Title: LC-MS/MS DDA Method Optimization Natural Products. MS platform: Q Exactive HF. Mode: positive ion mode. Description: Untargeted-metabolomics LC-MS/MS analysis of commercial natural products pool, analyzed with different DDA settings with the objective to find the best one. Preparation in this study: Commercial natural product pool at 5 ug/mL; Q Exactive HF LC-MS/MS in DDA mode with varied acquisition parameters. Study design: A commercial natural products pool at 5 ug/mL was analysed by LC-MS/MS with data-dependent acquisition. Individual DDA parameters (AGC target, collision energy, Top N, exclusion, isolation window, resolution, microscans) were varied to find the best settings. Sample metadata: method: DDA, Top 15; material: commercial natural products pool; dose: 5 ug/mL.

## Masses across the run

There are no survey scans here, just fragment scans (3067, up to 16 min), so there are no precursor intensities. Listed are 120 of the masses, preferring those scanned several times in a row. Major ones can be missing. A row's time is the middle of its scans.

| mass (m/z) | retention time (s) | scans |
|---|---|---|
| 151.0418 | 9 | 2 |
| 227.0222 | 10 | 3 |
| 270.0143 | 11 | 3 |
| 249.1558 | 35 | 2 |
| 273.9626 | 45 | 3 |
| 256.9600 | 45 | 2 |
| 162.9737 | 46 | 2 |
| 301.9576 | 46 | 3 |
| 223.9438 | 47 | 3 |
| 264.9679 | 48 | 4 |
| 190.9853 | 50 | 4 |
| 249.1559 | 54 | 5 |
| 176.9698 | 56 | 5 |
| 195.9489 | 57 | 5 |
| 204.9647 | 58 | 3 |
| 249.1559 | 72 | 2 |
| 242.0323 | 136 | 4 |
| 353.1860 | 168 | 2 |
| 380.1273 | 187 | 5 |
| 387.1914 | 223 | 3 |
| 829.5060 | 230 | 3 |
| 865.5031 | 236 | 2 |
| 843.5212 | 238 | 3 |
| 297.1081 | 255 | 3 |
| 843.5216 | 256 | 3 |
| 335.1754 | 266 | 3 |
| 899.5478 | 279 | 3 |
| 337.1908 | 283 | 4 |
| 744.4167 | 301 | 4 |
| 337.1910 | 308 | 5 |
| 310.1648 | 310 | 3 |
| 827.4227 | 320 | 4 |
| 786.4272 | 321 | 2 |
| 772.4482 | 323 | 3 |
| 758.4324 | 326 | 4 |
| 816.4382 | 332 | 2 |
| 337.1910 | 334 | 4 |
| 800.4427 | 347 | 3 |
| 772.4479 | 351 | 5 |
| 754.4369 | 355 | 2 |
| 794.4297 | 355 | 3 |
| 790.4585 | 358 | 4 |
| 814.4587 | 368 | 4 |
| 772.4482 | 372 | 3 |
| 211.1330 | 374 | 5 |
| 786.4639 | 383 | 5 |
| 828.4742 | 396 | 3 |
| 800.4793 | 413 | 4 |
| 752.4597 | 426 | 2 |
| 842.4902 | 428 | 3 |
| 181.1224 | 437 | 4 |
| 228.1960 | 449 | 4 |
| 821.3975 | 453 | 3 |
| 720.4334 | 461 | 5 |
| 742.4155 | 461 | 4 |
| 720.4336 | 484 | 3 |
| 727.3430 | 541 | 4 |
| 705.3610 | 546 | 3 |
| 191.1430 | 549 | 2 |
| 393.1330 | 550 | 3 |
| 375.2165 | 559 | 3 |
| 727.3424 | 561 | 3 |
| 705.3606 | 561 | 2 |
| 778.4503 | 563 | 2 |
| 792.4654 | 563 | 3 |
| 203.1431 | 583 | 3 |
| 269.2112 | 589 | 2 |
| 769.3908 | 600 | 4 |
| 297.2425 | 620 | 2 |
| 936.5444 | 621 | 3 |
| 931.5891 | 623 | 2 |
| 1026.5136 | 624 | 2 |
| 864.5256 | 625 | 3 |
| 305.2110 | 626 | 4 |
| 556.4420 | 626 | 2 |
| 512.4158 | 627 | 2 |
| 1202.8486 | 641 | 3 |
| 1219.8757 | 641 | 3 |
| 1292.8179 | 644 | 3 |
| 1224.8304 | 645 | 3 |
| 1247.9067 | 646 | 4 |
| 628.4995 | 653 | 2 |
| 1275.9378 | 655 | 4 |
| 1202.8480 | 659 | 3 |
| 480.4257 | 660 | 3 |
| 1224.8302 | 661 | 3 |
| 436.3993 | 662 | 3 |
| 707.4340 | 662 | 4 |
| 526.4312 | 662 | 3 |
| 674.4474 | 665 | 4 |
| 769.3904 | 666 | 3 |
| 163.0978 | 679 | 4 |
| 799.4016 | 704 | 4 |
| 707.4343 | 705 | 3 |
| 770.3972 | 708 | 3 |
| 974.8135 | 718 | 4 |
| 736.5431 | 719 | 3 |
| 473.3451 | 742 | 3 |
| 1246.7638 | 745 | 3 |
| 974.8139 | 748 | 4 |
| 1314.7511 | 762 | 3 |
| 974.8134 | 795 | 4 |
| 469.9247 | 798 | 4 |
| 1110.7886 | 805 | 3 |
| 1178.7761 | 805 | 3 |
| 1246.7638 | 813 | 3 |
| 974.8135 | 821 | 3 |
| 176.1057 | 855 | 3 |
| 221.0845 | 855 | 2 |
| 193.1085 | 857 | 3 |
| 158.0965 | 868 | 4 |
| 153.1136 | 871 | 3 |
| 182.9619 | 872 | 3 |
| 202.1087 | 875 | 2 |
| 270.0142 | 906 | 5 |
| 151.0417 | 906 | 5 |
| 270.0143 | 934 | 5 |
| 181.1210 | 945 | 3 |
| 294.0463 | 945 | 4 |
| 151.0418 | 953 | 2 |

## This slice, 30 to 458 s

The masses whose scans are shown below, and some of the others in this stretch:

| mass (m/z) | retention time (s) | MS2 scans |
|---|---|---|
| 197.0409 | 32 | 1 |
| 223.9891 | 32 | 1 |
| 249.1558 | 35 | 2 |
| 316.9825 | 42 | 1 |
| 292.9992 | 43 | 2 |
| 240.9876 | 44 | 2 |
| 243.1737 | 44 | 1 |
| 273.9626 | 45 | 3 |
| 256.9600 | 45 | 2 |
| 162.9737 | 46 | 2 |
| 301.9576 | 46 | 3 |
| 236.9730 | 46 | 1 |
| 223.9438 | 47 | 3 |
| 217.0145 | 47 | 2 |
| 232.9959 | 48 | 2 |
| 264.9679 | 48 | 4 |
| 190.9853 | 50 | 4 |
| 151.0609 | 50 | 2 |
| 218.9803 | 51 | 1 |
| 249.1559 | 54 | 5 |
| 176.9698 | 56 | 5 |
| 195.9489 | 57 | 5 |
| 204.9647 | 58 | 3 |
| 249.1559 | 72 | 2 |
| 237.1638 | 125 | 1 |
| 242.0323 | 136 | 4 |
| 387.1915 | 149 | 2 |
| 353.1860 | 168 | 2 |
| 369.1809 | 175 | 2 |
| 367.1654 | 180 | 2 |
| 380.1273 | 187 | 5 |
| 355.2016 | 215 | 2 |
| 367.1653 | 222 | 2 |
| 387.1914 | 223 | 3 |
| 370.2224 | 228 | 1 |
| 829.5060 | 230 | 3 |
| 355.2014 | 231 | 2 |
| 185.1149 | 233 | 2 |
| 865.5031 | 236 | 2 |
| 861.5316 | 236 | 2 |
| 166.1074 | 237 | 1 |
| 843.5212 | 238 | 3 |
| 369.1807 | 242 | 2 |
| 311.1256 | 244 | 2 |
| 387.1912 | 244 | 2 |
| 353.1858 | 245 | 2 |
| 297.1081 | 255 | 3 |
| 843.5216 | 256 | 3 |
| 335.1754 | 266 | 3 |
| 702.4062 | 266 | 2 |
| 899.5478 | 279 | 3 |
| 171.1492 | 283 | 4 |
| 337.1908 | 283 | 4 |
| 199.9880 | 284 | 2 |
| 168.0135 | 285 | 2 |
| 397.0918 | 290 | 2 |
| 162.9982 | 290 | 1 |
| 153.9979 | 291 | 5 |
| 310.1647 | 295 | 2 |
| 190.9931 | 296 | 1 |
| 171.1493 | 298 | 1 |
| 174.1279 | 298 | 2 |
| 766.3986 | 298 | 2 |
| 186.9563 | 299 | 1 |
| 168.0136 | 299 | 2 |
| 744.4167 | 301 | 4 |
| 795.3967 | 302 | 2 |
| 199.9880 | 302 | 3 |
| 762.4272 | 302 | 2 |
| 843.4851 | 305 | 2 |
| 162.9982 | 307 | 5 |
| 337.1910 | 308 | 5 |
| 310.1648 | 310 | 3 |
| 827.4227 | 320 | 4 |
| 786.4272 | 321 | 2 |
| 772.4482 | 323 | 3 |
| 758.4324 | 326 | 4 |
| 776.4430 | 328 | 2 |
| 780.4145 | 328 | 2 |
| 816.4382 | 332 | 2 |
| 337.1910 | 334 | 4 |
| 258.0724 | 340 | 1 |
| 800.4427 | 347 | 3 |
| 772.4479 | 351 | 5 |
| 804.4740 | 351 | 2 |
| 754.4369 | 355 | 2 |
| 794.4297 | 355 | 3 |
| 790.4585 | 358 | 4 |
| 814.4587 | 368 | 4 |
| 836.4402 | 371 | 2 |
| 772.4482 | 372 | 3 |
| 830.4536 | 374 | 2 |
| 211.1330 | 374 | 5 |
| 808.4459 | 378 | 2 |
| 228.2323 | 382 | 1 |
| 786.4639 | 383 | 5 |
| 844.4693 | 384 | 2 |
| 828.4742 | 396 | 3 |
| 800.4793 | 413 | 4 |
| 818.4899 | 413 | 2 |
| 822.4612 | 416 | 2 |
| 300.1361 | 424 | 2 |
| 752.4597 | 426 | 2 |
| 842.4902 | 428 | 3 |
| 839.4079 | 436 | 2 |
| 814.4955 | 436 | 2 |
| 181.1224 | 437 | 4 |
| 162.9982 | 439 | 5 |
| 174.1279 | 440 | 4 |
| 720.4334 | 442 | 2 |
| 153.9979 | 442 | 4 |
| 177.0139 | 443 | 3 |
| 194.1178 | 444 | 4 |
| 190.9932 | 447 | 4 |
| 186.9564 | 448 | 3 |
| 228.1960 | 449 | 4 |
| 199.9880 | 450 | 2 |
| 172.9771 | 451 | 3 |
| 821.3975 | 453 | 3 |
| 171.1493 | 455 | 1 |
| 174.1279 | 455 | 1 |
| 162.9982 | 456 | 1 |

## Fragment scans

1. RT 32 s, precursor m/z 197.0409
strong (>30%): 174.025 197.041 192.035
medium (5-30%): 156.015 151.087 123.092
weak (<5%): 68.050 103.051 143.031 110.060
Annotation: No confident formula. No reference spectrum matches.

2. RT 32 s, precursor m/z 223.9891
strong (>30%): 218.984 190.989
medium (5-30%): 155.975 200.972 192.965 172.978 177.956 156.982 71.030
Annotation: Likely inorganic or metal-containing ion. (p = 0.80)

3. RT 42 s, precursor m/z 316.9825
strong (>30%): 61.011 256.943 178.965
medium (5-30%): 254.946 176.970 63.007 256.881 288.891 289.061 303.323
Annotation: Likely inorganic or metal-containing ion. (p = 0.65)

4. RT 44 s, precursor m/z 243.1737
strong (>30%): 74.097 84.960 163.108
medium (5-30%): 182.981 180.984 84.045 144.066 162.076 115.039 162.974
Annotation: No confident formula. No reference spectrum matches.

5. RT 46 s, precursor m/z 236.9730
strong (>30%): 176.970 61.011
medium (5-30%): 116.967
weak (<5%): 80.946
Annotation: Likely inorganic or metal-containing ion. (p = 0.80)

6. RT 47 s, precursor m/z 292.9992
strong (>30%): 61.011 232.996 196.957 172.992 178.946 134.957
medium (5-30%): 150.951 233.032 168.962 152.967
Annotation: No confident formula. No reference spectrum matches.

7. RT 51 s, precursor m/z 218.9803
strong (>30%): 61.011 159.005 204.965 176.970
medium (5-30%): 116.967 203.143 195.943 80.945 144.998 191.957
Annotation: Precursor loses C2H2O to 176.970. No confident formula. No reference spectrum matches.

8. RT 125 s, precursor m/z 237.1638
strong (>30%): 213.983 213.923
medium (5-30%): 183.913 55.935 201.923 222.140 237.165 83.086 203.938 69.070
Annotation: The ion is C18H21+. This scan alone may not settle the call. Much of the strong signal is not assigned to this ion.

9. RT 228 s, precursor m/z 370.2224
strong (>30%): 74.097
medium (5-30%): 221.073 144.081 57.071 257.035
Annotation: Ion formula probably C19H32NO6+. (p = 0.81).
Assigned peaks:
- 144.081 = C10H10N+
- 74.097 = C4H12N+
- 57.071 = C4H9+

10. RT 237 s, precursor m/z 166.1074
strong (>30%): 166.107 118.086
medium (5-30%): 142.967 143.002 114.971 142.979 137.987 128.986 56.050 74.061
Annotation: The ion is C6H16NO4+.

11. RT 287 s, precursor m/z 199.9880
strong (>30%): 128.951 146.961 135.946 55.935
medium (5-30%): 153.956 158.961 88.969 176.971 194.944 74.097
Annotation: Likely inorganic or metal-containing ion. (p = 0.80)

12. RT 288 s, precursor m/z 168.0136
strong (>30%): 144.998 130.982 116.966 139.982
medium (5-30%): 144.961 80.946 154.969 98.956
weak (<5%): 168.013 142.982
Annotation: Likely inorganic or metal-containing ion. (p = 0.80)

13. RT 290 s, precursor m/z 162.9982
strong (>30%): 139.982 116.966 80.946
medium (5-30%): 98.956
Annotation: Likely inorganic or metal-containing ion. (p = 0.80)

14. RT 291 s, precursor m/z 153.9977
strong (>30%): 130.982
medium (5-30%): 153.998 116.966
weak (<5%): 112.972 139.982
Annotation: Likely inorganic or metal-containing ion. (p = 0.80)

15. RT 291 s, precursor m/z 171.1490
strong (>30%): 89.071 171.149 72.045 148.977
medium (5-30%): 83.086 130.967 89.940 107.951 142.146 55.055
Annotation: Ion C9H19N2O+, likely [M+H]+ of C9H18N2O; structure open. (p = 0.88).
Chance of each structure for C9H18N2O [M+H]+:
- 3-Cyclohexyl-1,1-dimethylurea, CN(C)C(=O)NC1CCCCC1 49%
- something else 51%
Assigned peaks:
- 171.149 = precursor
- 89.071 = C3H9N2O+ (C6H10 lost)
- 83.086 = C6H11+ (C3H8N2O lost)
- 72.045 = C3H6NO+ (C6H13N lost)
- 55.055 = C4H7+

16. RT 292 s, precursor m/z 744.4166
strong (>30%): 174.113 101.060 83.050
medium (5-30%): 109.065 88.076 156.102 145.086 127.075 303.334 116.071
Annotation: [M+H]+ of C37H61NO14; a weak lead is COC1C(OC(C)=O)CC(=O)OC(C)CC=CC=CC(O)C(C)CC(CC=O)C1OC1OC(C)C(OC2CC(C)(O)C(O)C(C)O2)C(N(C)C)C1O or something close to it. (p = 0.53).
Chance of each structure for C37H61NO14 [M+H]+:
- COC1C(OC(C)=O)CC(=O)OC(C)CC=CC=CC(O)C(C)CC(CC=O)C1OC1OC(C)C(OC2CC(C)(O)C(O)C(C)O2)C(N(C)C)C1O 35%
- COC1C(O)CC(=O)OC(C)CC=CC=CC(OC(C)=O)C(C)CC(CC=O)C1OC1OC(C)C(OC2CC(C)(O)C(O)C(C)O2)C(N(C)C)C1O 17%
- something else 48%
Assigned peaks:
- 174.113 = C8H16NO3+
- 156.102 = C8H14NO2+
- 145.086 = C7H13O3+
- 127.075 = C7H11O2+
- 116.071 = C5H10NO2+
- 109.065 = C7H9O+
- 101.060 = C5H9O2+
- 88.076 = C4H10NO+
- 83.050 = C5H7O+

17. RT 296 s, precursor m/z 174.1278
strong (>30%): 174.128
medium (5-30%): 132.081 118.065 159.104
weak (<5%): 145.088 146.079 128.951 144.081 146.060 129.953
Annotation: [M+H]+ of C12H15N, probably 2,2,4-Trimethyl-1,2-dihydroquinoline, CC1=CC(C)(C)Nc2ccccc21. (p = 0.89).
Chance of each structure for C12H15N [M+H]+:
- 2,2,4-Trimethyl-1,2-dihydroquinoline, CC1=CC(C)(C)Nc2ccccc21 89%
- something else 11%
Assigned peaks:
- 174.128 = precursor
- 159.104 = C11H13N+•
- 145.088 = C10H11N+•
- 144.081 = C10H10N+ (C2H6 lost)
- 132.081 = C9H10N+ (C3H6 lost)
- 118.065 = C8H8N+ (C4H8 lost)

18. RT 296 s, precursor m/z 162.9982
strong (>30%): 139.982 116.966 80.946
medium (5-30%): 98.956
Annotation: Likely inorganic or metal-containing ion. (p = 0.80)

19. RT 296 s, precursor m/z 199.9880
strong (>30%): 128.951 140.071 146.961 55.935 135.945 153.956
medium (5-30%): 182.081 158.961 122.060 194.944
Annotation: Likely inorganic or metal-containing ion. (p = 0.80)

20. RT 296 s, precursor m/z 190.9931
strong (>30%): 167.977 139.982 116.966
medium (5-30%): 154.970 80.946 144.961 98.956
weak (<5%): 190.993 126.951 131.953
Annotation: Likely inorganic or metal-containing ion. (p = 0.80)

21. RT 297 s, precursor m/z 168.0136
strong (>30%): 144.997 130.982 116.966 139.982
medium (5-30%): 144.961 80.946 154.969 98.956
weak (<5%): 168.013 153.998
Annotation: Likely inorganic or metal-containing ion. (p = 0.80)

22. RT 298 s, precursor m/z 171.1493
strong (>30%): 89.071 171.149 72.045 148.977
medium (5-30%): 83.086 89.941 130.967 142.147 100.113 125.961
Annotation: Ion C9H19N2O+, likely [M+H]+ of C9H18N2O; structure open. (p = 0.87).
Chance of each structure for C9H18N2O [M+H]+:
- 3-Cyclohexyl-1,1-dimethylurea, CN(C)C(=O)NC1CCCCC1 49%
- something else 51%
Assigned peaks:
- 171.149 = precursor
- 100.113 = C6H14N+ (C3H5NO lost)
- 89.071 = C3H9N2O+ (C6H10 lost)
- 83.086 = C6H11+ (C3H8N2O lost)
- 72.045 = C3H6NO+ (C6H13N lost)

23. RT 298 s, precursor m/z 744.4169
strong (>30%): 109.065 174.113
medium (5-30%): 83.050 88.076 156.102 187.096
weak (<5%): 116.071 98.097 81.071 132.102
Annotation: Tentatively Leucomycin A9, COC1C(O)CC(=O)OC(C)CC=CC=CC(O)C(C)CC(CC=O)C1OC1OC(C)C(OC2CC(C)(O)C(OC(C)=O)C(C)O2)C(N(C)C)C1O (C37H61NO14, [M+H]+). (p = 0.69).
Chance of each structure for C37H61NO14 [M+H]+:
- Leucomycin A9, COC1C(O)CC(=O)OC(C)CC=CC=CC(O)C(C)CC(CC=O)C1OC1OC(C)C(OC2CC(C)(O)C(OC(C)=O)C(C)O2)C(N(C)C)C1O 69%
- COC1C(OC(C)=O)CC(=O)OC(C)CC=CC=CC(O)C(C)CC(CC=O)C1OC1OC(C)C(OC2CC(C)(O)C(O)C(C)O2)C(N(C)C)C1O 4%
- something else 27%
Assigned peaks:
- 187.096 = C9H15O4+
- 174.113 = C8H16NO3+
- 156.102 = C8H14NO2+
- 116.071 = C5H10NO2+
- 109.065 = C7H9O+
- 88.076 = C4H10NO+
- 83.050 = C5H7O+

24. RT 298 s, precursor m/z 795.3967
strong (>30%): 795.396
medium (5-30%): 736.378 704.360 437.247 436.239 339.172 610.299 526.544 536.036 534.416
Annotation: Ion formula probably C45H55N4O9+. (p = 0.52).
Chance of each structure for C45H54N4O9 [M+H]+:
- CCC12C=CCN3CCC4(c5cc(C6(C(=O)OC)CC7C=C(C(C)O)CN(Cc8c6[nH]c6ccccc86)C7)c(OC)cc5N(C)C4C(O)(C(=O)OC)C1OC(C)=O)C32 30%
- CCC1(O)CC2CC(C(=O)OC)(c3cc4c(cc3OC)NC3C(O)(C(=O)OC)C(OC(C)=O)C5(CC)C=CCN6CCC43C65)C3=Nc4ccccc4C34CCN(C1)C24 6%
- something else 64%
Assigned peaks:
- 795.396 = precursor
- 704.360 = C44H50NO7+ (CH5N3O2 lost)
- 610.299 = C32H42N4O8+•
- 436.239 = C29H30N3O+
- 339.172 = C20H23N2O3+

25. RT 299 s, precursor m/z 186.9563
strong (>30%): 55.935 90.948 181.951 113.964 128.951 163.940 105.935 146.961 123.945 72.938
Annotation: Likely inorganic or metal-containing ion. (p = 0.80)

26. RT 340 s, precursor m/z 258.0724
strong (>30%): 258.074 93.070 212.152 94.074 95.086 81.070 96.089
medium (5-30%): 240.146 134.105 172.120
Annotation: Small ions: 95.086 C7H11+, 93.070 C7H9+, 81.070 C6H9+. No confident formula. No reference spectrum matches.

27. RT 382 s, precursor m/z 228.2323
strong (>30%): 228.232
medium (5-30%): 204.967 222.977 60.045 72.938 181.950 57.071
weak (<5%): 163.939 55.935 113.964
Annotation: Ion formula probably C14H30NO+.

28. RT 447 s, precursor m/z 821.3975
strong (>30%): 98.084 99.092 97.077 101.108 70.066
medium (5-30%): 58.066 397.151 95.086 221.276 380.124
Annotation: Tentatively COC1C=COC2(C)Oc3c(C)c(O)c4c(c3C2=O)C(=O)C(C=NN2CCN(C)CC2)=C(NC(=O)C(C)=CC=CC(C)C(O)C(C)C(O)C(C)C(OC(C)=O)C1C)C4=O (C43H56N4O12, [M+H]+). (p = 0.64).
Chance of each structure for C43H56N4O12 [M+H]+:
- COC1C=COC2(C)Oc3c(C)c(O)c4c(c3C2=O)C(=O)C(C=NN2CCN(C)CC2)=C(NC(=O)C(C)=CC=CC(C)C(O)C(C)C(O)C(C)C(OC(C)=O)C1C)C4=O 64%
- something else 36%
Assigned peaks:
- 380.124 = C20H18N3O5+
- 101.108 = C5H13N2+
- 99.092 = C5H11N2+
- 97.077 = C5H9N2+
- 95.086 = C7H11+
- 70.066 = C4H8N+
- 58.066 = C3H8N+

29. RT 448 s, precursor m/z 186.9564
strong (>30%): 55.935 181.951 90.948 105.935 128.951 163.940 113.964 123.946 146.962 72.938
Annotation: Likely inorganic or metal-containing ion. (p = 0.80)

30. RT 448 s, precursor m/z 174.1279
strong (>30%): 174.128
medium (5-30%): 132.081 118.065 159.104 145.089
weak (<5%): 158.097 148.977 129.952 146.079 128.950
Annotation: [M+H]+ of C12H15N, probably 2,2,4-Trimethyl-1,2-dihydroquinoline, CC1=CC(C)(C)Nc2ccccc21. (p = 0.89).
Chance of each structure for C12H15N [M+H]+:
- 2,2,4-Trimethyl-1,2-dihydroquinoline, CC1=CC(C)(C)Nc2ccccc21 89%
- something else 11%
Assigned peaks:
- 174.128 = precursor
- 159.104 = C11H13N+•
- 158.097 = C11H12N+ (CH4 lost)
- 145.089 = C10H11N+•
- 132.081 = C9H10N+ (C3H6 lost)
- 118.065 = C8H8N+ (C4H8 lost)

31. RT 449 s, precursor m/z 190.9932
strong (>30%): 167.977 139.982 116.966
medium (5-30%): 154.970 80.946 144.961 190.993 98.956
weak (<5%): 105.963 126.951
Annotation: Likely inorganic or metal-containing ion. (p = 0.80)

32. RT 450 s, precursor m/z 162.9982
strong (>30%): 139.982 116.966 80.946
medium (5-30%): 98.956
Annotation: Likely inorganic or metal-containing ion. (p = 0.80)

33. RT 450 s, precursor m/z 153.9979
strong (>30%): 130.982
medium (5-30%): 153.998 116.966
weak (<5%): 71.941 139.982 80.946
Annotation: Likely inorganic or metal-containing ion. (p = 0.80)

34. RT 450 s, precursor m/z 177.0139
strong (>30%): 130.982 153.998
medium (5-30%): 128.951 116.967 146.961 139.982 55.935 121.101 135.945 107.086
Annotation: Likely inorganic or metal-containing ion. (p = 0.80)

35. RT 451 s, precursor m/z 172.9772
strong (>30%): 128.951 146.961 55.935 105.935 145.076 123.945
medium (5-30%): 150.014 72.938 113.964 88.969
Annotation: Likely inorganic or metal-containing ion. (p = 0.80)

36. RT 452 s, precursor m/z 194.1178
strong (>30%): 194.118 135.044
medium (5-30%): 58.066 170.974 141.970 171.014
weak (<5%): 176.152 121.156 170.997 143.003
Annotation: The ion is C11H16NO2+. This scan alone may not settle the call. (p = 0.97).
Assigned peaks:
- 194.118 = precursor
- 135.044 = C8H7O2+ (C3H9N lost)
- 58.066 = C3H8N+

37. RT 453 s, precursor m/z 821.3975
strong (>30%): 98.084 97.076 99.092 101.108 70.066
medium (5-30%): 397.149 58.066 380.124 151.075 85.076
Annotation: Tentatively COC1C=COC2(C)Oc3c(C)c(O)c4c(c3C2=O)C(=O)C(C=NN2CCN(C)CC2)=C(NC(=O)C(C)=CC=CC(C)C(O)C(C)C(O)C(C)C(OC(C)=O)C1C)C4=O (C43H56N4O12, [M+H]+). (p = 0.65).
Chance of each structure for C43H56N4O12 [M+H]+:
- COC1C=COC2(C)Oc3c(C)c(O)c4c(c3C2=O)C(=O)C(C=NN2CCN(C)CC2)=C(NC(=O)C(C)=CC=CC(C)C(O)C(C)C(O)C(C)C(OC(C)=O)C1C)C4=O 65%
- something else 35%
Assigned peaks:
- 397.149 = C19H25O9+
- 380.124 = C20H18N3O5+
- 151.075 = C9H11O2+
- 101.108 = C5H13N2+
- 99.092 = C5H11N2+
- 97.076 = C5H9N2+
- 85.076 = C4H9N2+
- 70.066 = C4H8N+
- 58.066 = C3H8N+

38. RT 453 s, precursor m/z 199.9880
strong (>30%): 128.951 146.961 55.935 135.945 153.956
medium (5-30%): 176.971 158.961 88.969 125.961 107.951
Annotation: Likely inorganic or metal-containing ion. (p = 0.80)

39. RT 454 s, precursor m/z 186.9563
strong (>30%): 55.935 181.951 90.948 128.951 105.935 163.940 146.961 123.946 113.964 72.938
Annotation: Likely inorganic or metal-containing ion. (p = 0.80)

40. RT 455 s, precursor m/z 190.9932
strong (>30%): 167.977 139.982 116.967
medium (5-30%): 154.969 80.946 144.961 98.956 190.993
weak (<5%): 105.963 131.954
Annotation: Likely inorganic or metal-containing ion. (p = 0.80)

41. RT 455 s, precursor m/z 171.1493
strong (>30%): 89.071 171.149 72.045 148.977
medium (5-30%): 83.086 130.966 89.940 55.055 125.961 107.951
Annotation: Ion C9H19N2O+, likely [M+H]+ of C9H18N2O; structure open. (p = 0.87).
Chance of each structure for C9H18N2O [M+H]+:
- 3-Cyclohexyl-1,1-dimethylurea, CN(C)C(=O)NC1CCCCC1 49%
- something else 51%
Assigned peaks:
- 171.149 = precursor
- 89.071 = C3H9N2O+ (C6H10 lost)
- 83.086 = C6H11+ (C3H8N2O lost)
- 72.045 = C3H6NO+ (C6H13N lost)
- 55.055 = C4H7+

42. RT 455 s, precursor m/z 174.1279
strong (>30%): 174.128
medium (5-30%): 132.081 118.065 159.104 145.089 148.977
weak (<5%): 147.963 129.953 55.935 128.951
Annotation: [M+H]+ of C12H15N, probably 2,2,4-Trimethyl-1,2-dihydroquinoline, CC1=CC(C)(C)Nc2ccccc21. (p = 0.90).
Chance of each structure for C12H15N [M+H]+:
- 2,2,4-Trimethyl-1,2-dihydroquinoline, CC1=CC(C)(C)Nc2ccccc21 90%
- something else 10%
Assigned peaks:
- 174.128 = precursor
- 159.104 = C11H13N+•
- 145.089 = C10H11N+•
- 132.081 = C9H10N+ (C3H6 lost)
- 118.065 = C8H8N+ (C4H8 lost)

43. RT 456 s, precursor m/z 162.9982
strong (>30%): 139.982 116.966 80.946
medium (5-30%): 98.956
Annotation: Likely inorganic or metal-containing ion. (p = 0.80)

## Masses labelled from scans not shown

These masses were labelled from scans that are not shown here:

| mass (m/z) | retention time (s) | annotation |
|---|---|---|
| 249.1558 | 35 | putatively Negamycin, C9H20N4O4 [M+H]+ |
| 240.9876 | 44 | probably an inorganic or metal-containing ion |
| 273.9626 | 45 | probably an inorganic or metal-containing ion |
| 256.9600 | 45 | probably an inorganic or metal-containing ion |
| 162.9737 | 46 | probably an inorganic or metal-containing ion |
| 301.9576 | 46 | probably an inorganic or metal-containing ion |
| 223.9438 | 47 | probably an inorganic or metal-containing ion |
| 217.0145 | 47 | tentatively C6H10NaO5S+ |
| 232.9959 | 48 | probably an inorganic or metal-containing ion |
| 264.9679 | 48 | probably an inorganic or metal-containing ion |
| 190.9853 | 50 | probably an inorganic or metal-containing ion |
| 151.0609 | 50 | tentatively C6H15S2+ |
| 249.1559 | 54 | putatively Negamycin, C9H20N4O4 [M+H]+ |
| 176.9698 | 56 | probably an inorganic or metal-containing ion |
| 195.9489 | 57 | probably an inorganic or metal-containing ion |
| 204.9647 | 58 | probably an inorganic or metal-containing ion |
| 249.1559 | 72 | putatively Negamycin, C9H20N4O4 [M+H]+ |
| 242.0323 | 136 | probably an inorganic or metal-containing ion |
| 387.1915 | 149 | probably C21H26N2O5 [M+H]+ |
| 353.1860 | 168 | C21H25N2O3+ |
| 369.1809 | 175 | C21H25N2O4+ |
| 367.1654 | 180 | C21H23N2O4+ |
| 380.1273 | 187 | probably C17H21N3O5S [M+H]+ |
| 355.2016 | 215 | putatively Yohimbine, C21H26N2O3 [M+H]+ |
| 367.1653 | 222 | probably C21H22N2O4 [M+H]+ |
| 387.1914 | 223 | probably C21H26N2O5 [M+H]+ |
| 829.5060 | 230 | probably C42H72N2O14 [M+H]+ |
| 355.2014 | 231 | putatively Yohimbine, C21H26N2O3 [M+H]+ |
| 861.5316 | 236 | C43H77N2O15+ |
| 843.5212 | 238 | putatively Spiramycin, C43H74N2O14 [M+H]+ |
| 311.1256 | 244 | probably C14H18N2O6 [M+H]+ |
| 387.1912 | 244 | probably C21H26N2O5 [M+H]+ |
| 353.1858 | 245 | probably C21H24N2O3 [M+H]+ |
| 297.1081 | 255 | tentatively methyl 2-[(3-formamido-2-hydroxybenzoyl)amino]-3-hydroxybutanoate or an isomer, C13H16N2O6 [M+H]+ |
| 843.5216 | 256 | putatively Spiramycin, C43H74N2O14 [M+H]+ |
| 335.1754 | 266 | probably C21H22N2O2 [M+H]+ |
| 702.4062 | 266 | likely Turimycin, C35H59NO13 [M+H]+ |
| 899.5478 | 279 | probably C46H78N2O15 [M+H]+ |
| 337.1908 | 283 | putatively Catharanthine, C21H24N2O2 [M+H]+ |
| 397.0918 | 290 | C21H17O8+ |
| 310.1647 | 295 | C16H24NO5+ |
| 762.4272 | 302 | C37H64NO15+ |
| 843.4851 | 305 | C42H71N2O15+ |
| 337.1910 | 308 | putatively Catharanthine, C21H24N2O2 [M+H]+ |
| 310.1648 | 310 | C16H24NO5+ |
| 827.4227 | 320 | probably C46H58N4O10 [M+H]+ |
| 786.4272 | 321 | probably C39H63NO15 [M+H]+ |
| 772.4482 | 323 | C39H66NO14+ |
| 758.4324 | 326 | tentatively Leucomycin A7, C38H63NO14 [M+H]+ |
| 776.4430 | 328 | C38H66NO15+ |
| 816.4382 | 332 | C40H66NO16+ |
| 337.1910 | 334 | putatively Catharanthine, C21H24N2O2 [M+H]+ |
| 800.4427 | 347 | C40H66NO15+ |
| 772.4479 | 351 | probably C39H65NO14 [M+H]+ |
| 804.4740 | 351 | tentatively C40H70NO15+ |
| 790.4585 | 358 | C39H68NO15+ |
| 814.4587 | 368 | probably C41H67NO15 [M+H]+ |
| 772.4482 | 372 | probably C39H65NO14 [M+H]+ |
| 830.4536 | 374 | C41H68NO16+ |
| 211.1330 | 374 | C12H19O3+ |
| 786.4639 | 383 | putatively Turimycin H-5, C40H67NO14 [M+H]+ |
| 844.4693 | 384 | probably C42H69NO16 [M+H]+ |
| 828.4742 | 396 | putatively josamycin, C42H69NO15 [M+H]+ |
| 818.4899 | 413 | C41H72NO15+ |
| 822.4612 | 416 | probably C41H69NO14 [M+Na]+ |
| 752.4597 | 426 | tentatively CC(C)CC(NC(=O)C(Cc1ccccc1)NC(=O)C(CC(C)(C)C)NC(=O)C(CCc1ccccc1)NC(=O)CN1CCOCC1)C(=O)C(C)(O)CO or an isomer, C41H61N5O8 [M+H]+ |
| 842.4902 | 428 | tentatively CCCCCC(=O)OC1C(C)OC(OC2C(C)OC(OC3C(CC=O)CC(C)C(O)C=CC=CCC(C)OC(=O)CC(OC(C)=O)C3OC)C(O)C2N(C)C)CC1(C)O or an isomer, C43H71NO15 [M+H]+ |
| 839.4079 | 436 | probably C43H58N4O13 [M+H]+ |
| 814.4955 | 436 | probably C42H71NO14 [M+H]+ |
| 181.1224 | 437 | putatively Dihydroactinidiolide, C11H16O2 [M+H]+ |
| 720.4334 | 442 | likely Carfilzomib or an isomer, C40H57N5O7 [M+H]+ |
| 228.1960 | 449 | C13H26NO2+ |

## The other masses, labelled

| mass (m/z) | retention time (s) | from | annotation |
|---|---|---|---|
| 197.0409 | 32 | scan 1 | not assigned |
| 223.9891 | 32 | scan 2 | probably an inorganic or metal-containing ion |
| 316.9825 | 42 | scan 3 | probably an inorganic or metal-containing ion |
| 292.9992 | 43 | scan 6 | not assigned |
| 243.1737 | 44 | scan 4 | not assigned |
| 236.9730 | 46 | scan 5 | probably an inorganic or metal-containing ion |
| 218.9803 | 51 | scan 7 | not assigned |
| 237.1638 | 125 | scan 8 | probably C18H21+ (the spectrum may be mixed) |
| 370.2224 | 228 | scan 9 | tentatively C19H32NO6+ |
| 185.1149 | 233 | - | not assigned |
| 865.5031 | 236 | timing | probably [M+Na]+ of the molecule that gives 843.5212 (putatively Spiramycin) |
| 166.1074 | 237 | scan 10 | probably C6H16NO4+ |
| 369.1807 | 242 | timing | probably [M+H-H2O]+ of the molecule that gives 387.1912 (C21H26N2O5) |
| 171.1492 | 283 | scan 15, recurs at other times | probably C9H18N2O [M+H]+ (perhaps background, or a peak's tail) |
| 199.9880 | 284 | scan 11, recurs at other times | probably an inorganic or metal-containing ion (perhaps background, or a peak's tail) |
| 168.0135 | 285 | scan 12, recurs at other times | probably an inorganic or metal-containing ion (perhaps background, or a peak's tail) |
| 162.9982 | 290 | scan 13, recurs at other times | probably an inorganic or metal-containing ion (perhaps background, or a peak's tail) |
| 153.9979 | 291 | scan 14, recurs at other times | probably an inorganic or metal-containing ion (perhaps background, or a peak's tail) |
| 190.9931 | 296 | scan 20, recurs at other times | probably an inorganic or metal-containing ion (perhaps background, or a peak's tail) |
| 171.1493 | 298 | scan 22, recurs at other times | probably C9H18N2O [M+H]+ (perhaps background, or a peak's tail) |
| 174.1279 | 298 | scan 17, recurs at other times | likely 2,2,4-Trimethyl-1,2-dihydroquinoline, C12H15N [M+H]+, usually a lab contaminant (perhaps background, or a peak's tail) |
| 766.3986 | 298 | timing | probably [M+Na]+ of the molecule that gives 744.4167 (C37H61NO14) |
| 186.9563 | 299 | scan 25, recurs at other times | probably an inorganic or metal-containing ion (perhaps background, or a peak's tail) |
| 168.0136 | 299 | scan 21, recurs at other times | probably an inorganic or metal-containing ion (perhaps background, or a peak's tail) |
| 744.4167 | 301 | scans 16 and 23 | tentatively COC1C(OC(C)=O)CC(=O)OC(C)CC=CC=CC(O)C(C)CC(CC=O)C1OC1OC(C)C(OC2CC(C)(O)C(O)C(C)O2)C(N(C)C)C1O or an isomer, C37H61NO14 [M+H]+ |
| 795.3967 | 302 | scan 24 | tentatively C45H55N4O9+ |
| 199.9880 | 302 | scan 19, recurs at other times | probably an inorganic or metal-containing ion (perhaps background, or a peak's tail) |
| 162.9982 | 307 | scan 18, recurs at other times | probably an inorganic or metal-containing ion (perhaps background, or a peak's tail) |
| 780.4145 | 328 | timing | probably [M+Na]+ of the molecule that gives 758.4324 (tentatively Leucomycin A7) |
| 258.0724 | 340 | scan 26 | not assigned |
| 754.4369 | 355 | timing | probably [M+H-H2O]+ of the molecule that gives 772.4479 (C39H65NO14) |
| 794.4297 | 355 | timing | probably [M+Na]+ of the molecule that gives 772.4479 (C39H65NO14) |
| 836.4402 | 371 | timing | probably [M+Na]+ of the molecule that gives 814.4587 (C41H67NO15) |
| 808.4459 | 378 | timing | probably [M+Na]+ of the molecule that gives 786.4639 (putatively Turimycin H-5) |
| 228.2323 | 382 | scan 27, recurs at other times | tentatively C14H30NO+ (perhaps background, or a peak's tail) |
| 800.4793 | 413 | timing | probably [M+H]+ of the molecule that gives 822.4612 (C41H69NO14) |
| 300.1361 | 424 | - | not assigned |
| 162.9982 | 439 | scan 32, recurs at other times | probably an inorganic or metal-containing ion (perhaps background, or a peak's tail) |
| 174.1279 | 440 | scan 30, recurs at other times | likely 2,2,4-Trimethyl-1,2-dihydroquinoline, C12H15N [M+H]+, usually a lab contaminant (perhaps background, or a peak's tail) |
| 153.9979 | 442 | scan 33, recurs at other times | probably an inorganic or metal-containing ion (perhaps background, or a peak's tail) |
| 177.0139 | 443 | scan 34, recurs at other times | probably an inorganic or metal-containing ion (perhaps background, or a peak's tail) |
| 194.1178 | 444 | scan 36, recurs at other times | probably C11H16NO2+ (perhaps background, or a peak's tail) |
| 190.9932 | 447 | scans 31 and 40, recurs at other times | probably an inorganic or metal-containing ion (perhaps background, or a peak's tail) |
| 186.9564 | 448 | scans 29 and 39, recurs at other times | probably an inorganic or metal-containing ion (perhaps background, or a peak's tail) |
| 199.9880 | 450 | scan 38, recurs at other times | probably an inorganic or metal-containing ion (perhaps background, or a peak's tail) |
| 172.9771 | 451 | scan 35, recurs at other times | probably an inorganic or metal-containing ion (perhaps background, or a peak's tail) |
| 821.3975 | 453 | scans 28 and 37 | tentatively COC1C=COC2(C)Oc3c(C)c(O)c4c(c3C2=O)C(=O)C(C=NN2CCN(C)CC2)=C(NC(=O)C(C)=CC=CC(C)C(O)C(C)C(O)C(C)C(OC(C)=O)C1C)C4=O, C43H56N4O12 [M+H]+ |
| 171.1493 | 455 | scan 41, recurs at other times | probably C9H18N2O [M+H]+ (perhaps background, or a peak's tail) |
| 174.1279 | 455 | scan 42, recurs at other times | likely 2,2,4-Trimethyl-1,2-dihydroquinoline, C12H15N [M+H]+, usually a lab contaminant (perhaps background, or a peak's tail) |
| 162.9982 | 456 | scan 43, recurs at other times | probably an inorganic or metal-containing ion (perhaps background, or a peak's tail) |

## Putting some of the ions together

- At 238 s, 2 masses probably come from one molecule, putatively Spiramycin (C43H74N2O14): 843.5212 [M+H]+ and 865.5031 [M+Na]+.
- At 244 s, 2 masses probably come from one molecule, C21H26N2O5: 387.1912 [M+H]+ and 369.1807 [M+H-H2O]+.
- At 301 s, 2 masses probably come from one molecule, tentatively COC1C(OC(C)=O)CC(=O)OC(C)CC=CC=CC(O)C(C)CC(CC=O)C1OC1OC(C)C(OC2CC(C)(O)C(O)C(C)O2)C(N(C)C)C1O or an isomer (C37H61NO14): 744.4167 [M+H]+ and 766.3986 [M+Na]+.
- At 326 s, 2 masses probably come from one molecule, tentatively Leucomycin A7 (C38H63NO14): 758.4324 [M+H]+ and 780.4145 [M+Na]+.
- At 351 s, 3 masses probably come from one molecule, C39H65NO14: 772.4479 [M+H]+, 794.4297 [M+Na]+ and 754.4369 [M+H-H2O]+.
- At 368 s, 2 masses probably come from one molecule, C41H67NO15: 814.4587 [M+H]+ and 836.4402 [M+Na]+.
- At 383 s, 2 masses probably come from one molecule, putatively Turimycin H-5 (C40H67NO14): 786.4639 [M+H]+ and 808.4459 [M+Na]+.
- At 416 s, 2 masses probably come from one molecule, C41H69NO14: 822.4612 [M+Na]+ and 800.4793 [M+H]+.